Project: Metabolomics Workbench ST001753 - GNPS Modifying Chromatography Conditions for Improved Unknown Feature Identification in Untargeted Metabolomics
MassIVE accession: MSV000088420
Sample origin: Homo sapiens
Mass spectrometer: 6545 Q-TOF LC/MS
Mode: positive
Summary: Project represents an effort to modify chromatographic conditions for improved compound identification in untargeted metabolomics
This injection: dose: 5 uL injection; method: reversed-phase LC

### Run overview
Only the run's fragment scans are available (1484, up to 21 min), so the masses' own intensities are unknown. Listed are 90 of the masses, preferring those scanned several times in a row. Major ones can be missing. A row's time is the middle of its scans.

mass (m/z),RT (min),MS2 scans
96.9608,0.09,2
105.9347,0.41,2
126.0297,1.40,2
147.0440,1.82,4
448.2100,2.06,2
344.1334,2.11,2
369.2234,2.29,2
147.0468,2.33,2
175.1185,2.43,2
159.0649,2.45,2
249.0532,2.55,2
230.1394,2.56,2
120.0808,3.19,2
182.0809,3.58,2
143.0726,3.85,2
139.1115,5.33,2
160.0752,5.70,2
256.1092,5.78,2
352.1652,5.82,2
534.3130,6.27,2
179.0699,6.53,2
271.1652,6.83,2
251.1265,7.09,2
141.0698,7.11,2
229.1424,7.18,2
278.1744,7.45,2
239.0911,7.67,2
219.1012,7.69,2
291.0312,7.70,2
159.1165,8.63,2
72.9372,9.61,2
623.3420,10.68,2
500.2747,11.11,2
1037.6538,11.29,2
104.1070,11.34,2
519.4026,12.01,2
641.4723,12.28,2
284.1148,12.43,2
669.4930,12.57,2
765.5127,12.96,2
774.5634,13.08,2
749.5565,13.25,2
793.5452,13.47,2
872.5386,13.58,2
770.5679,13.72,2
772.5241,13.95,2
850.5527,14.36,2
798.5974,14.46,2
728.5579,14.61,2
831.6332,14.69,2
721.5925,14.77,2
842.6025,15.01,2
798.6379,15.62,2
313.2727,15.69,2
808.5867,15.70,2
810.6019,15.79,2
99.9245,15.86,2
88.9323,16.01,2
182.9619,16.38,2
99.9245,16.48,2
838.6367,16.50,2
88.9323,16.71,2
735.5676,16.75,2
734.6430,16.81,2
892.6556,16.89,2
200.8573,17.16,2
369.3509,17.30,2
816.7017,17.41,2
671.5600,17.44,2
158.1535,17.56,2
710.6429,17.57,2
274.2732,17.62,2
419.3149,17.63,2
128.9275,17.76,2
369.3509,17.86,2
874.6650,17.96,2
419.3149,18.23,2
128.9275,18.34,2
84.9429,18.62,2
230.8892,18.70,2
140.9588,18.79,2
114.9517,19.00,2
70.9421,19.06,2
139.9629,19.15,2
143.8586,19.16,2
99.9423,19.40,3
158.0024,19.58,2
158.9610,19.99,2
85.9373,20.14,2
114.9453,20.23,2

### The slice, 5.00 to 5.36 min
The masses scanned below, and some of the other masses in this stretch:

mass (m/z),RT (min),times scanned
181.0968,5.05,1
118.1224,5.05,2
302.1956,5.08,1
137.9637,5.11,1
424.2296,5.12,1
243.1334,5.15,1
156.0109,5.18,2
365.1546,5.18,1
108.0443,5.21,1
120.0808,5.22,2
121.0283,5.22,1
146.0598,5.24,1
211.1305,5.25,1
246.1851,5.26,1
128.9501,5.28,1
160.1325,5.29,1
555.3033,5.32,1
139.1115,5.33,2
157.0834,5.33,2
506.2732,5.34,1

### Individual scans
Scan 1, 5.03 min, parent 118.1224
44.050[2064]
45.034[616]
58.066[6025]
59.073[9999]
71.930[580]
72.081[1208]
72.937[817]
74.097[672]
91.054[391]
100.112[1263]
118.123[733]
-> Tentatively N,N-Diethylethanolamine, CCN(CC)CCO or a related isomer (C6H15NO, [M+H]+). (p = 0.64). Likely class: Organonitrogen compounds.
Ranked candidates for C6H15NO [M+H]+: N,N-Diethylethanolamine, CCN(CC)CCO 40% | none of these 60%
Assigned peaks: m/z 118.123 C6H16NO+ (precursor) | m/z 100.112 C6H14N+ loss of H2O | m/z 74.097 C4H12N+ loss of C2H4O | m/z 72.081 C4H10N+ loss of C2H6O | m/z 58.066 C3H8N+ loss of C3H8O | m/z 45.034 C2H5O+ loss of C4H11N | m/z 44.050 C2H6N+ loss of C4H10O

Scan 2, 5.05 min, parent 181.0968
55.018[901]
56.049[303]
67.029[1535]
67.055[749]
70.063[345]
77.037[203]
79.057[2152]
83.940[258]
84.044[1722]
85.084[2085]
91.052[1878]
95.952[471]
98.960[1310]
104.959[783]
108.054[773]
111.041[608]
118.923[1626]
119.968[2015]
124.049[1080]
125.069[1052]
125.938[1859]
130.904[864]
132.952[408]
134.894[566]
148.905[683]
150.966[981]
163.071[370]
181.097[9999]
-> Ion formula probably C9H13N2O2+.

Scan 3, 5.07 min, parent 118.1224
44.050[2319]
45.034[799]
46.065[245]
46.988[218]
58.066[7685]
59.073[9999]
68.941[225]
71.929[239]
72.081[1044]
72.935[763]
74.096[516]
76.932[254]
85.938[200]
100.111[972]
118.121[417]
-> Tentatively N,N-Diethylethanolamine, CCN(CC)CCO or a related isomer (C6H15NO, [M+H]+). (p = 0.64).
Ranked candidates for C6H15NO [M+H]+: N,N-Diethylethanolamine, CCN(CC)CCO 40% | none of these 60%
Assigned peaks: m/z 100.111 C6H14N+ loss of H2O | m/z 74.096 C4H12N+ loss of C2H4O | m/z 72.081 C4H10N+ loss of C2H6O | m/z 58.066 C3H8N+ loss of C3H8O | m/z 45.034 C2H5O+ loss of C4H11N | m/z 44.050 C2H6N+ loss of C4H10O

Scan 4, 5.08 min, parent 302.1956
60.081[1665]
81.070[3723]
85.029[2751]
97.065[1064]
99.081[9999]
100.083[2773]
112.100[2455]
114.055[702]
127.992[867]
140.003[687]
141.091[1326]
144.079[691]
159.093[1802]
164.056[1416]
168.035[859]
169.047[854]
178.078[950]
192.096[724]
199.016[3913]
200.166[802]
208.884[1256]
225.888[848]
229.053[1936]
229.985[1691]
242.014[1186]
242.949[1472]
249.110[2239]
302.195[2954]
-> C15H28NO5+; most likely C15H27NO5 as [M+H]+. No structure assigned.

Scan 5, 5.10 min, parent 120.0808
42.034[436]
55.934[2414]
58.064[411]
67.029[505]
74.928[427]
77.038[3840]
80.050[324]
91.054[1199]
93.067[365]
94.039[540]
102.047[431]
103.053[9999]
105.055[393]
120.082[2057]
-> Composition C8H10N+; not identified further. (p = 1.00).
Assigned peaks: m/z 120.082 C8H10N+ (precursor) | m/z 103.053 C8H7+ loss of NH3 | m/z 91.054 C7H7+ loss of CH3N | m/z 77.038 C6H5+ loss of C2H5N | m/z 42.034 C2H4N+ loss of C6H6

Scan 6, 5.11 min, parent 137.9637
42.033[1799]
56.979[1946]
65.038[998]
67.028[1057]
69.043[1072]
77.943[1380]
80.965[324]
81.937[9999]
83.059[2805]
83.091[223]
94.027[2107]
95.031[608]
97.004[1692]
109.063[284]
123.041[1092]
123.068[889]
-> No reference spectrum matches. Formula: undetermined. Precursor loses C2H4O2 to 77.943.

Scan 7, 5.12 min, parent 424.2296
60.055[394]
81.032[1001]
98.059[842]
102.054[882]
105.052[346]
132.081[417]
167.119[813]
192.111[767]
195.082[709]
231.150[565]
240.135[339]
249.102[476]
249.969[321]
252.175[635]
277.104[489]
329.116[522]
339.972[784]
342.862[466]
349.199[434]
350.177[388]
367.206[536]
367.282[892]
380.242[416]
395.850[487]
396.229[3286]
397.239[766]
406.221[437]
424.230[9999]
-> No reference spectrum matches. Formula: undetermined. Precursor loses C2H5NO2 to 349.199. By mass alone: 132.081 C9H10N+, 102.054 C4H8NO2+.

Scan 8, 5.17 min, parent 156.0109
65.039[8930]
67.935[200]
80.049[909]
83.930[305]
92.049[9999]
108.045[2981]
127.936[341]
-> Composition C6H6NO2S+; not identified further. (p = 1.00).
Assigned peaks: m/z 108.045 C6H6NO+ loss of OS | m/z 92.049 C6H6N+ loss of O2S | m/z 80.049 C5H6N+ loss of CO2S | m/z 65.039 C5H5+ loss of CHNO2S

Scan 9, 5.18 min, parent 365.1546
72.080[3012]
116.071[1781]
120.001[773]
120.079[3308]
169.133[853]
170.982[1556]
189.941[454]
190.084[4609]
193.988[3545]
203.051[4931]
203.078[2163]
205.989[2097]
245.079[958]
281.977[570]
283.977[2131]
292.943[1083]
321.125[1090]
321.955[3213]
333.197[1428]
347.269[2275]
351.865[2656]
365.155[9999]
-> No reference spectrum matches. Formula: undetermined. By mass alone: 169.133 C9H17N2O+, 116.071 C5H10NO2+, 72.080 C4H10N+.

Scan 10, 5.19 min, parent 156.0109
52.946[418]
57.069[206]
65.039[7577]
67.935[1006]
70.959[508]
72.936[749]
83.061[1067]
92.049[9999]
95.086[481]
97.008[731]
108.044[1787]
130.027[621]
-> Composition C6H6NO2S+; not identified further. May be an in-source fragment. (p = 0.91).
Assigned peaks: m/z 108.044 C6H6NO+ loss of OS | m/z 92.049 C6H6N+ loss of O2S | m/z 65.039 C5H5+ loss of CHNO2S

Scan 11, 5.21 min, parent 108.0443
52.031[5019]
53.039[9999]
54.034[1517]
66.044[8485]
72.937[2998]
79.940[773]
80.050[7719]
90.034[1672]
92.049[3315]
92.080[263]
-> C6H6NO+; most likely C6H5NO as [M+H]+. No structure assigned. (p = 0.93).
Ranked candidates for C6H5NO [M+H]+: Pyridine-3-carbaldehyde, O=Cc1cccnc1 19% | 2-isocyanocyclopent-2-en-1-one, [C-]#[N+]C1=CCCC1=O 5% | Pyridine-4-carbaldehyde, O=Cc1ccncc1 4% | none of these 72%
Assigned peaks: m/z 90.034 C6H4N+ loss of H2O | m/z 80.050 C5H6N+ loss of CO | m/z 53.039 C4H5+ loss of C2HNO

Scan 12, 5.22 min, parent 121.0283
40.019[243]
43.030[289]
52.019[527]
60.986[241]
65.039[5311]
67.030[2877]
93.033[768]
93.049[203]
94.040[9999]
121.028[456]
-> Composition C7H5O2+; not identified further.

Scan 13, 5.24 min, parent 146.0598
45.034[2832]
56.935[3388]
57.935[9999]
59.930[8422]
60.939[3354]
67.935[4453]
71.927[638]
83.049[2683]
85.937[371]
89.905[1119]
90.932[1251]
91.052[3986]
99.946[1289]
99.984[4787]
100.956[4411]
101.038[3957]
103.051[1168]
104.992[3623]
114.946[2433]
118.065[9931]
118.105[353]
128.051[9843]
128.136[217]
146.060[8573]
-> Ion formula probably C9H8NO+. Much of the strong signal is not assigned to this ion.

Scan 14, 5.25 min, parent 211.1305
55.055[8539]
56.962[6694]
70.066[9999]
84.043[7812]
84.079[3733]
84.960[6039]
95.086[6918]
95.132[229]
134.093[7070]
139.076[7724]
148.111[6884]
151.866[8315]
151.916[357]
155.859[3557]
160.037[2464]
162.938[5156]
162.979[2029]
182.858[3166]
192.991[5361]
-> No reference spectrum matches. Formula: undetermined. By mass alone: 148.111 C10H14N+, 55.055 C4H7+.

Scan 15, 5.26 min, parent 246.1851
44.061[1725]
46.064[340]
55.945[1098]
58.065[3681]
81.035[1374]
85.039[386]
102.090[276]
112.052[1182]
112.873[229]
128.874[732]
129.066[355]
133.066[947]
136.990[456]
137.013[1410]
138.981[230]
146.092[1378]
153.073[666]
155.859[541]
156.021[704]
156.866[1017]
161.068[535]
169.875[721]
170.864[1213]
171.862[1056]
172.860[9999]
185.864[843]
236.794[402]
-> Ion formula probably C16H24NO+. Much of the strong signal is not assigned to this ion.

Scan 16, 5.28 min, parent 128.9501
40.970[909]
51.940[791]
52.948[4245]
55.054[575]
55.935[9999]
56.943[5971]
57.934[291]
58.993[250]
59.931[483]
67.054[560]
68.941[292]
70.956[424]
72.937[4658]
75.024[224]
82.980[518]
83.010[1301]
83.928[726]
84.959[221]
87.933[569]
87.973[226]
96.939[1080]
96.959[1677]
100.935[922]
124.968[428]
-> Likely inorganic or metal-containing ion. (p = 0.80)

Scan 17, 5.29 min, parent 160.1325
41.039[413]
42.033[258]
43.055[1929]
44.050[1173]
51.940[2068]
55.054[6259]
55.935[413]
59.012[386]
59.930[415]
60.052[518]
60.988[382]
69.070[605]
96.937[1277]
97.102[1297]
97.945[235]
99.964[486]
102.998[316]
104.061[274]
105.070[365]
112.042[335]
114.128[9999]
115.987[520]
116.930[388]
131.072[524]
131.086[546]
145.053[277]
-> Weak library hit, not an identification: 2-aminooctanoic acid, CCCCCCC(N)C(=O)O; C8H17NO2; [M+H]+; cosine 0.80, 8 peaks. Ranked ion formulas (unconfirmed): C8H18NO2+ 0.64. Top candidate: [M+H]+ of C8H17NO2. Under C8H18NO2+: fragment formulas: 114.128 C7H16N+, 97.102 C7H13+, 69.070 C5H9+, 55.054 C4H7+, 44.050 C2H6N+, 43.055 C3H7+, 41.039 C3H5+. Precursor loses CH2O2 to 114.128.

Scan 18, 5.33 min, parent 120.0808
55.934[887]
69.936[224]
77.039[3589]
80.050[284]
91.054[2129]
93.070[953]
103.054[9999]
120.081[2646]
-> Composition C8H10N+; not identified further. (p = 1.00).
Assigned peaks: m/z 120.081 C8H10N+ (precursor) | m/z 103.054 C8H7+ loss of NH3 | m/z 93.070 C7H9+ loss of HCN | m/z 91.054 C7H7+ loss of CH3N | m/z 77.039 C6H5+ loss of C2H5N

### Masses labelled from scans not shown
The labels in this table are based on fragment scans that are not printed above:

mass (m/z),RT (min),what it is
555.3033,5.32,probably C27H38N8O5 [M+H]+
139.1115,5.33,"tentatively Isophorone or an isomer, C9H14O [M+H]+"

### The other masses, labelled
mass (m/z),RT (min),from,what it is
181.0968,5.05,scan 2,tentatively C9H13N2O2+
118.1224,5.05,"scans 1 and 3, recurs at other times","tentatively N,N-Diethylethanolamine or an isomer, C6H15NO [M+H]+, usually a lab contaminant (perhaps background, or a peak's tail)"
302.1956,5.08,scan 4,probably C15H27NO5 [M+H]+
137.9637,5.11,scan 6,not assigned
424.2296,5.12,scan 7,not assigned
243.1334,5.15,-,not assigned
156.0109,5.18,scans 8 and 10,C6H6NO2S+
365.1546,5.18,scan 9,not assigned
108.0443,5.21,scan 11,probably C6H5NO [M+H]+
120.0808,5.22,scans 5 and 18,C8H10N+
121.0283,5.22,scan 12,probably C7H5O2+
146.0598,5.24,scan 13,tentatively C9H8NO+ (the spectrum may be mixed)
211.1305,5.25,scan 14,not assigned
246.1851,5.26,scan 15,tentatively C16H24NO+ (the spectrum may be mixed)
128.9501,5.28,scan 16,probably an inorganic or metal-containing ion
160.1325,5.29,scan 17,not assigned
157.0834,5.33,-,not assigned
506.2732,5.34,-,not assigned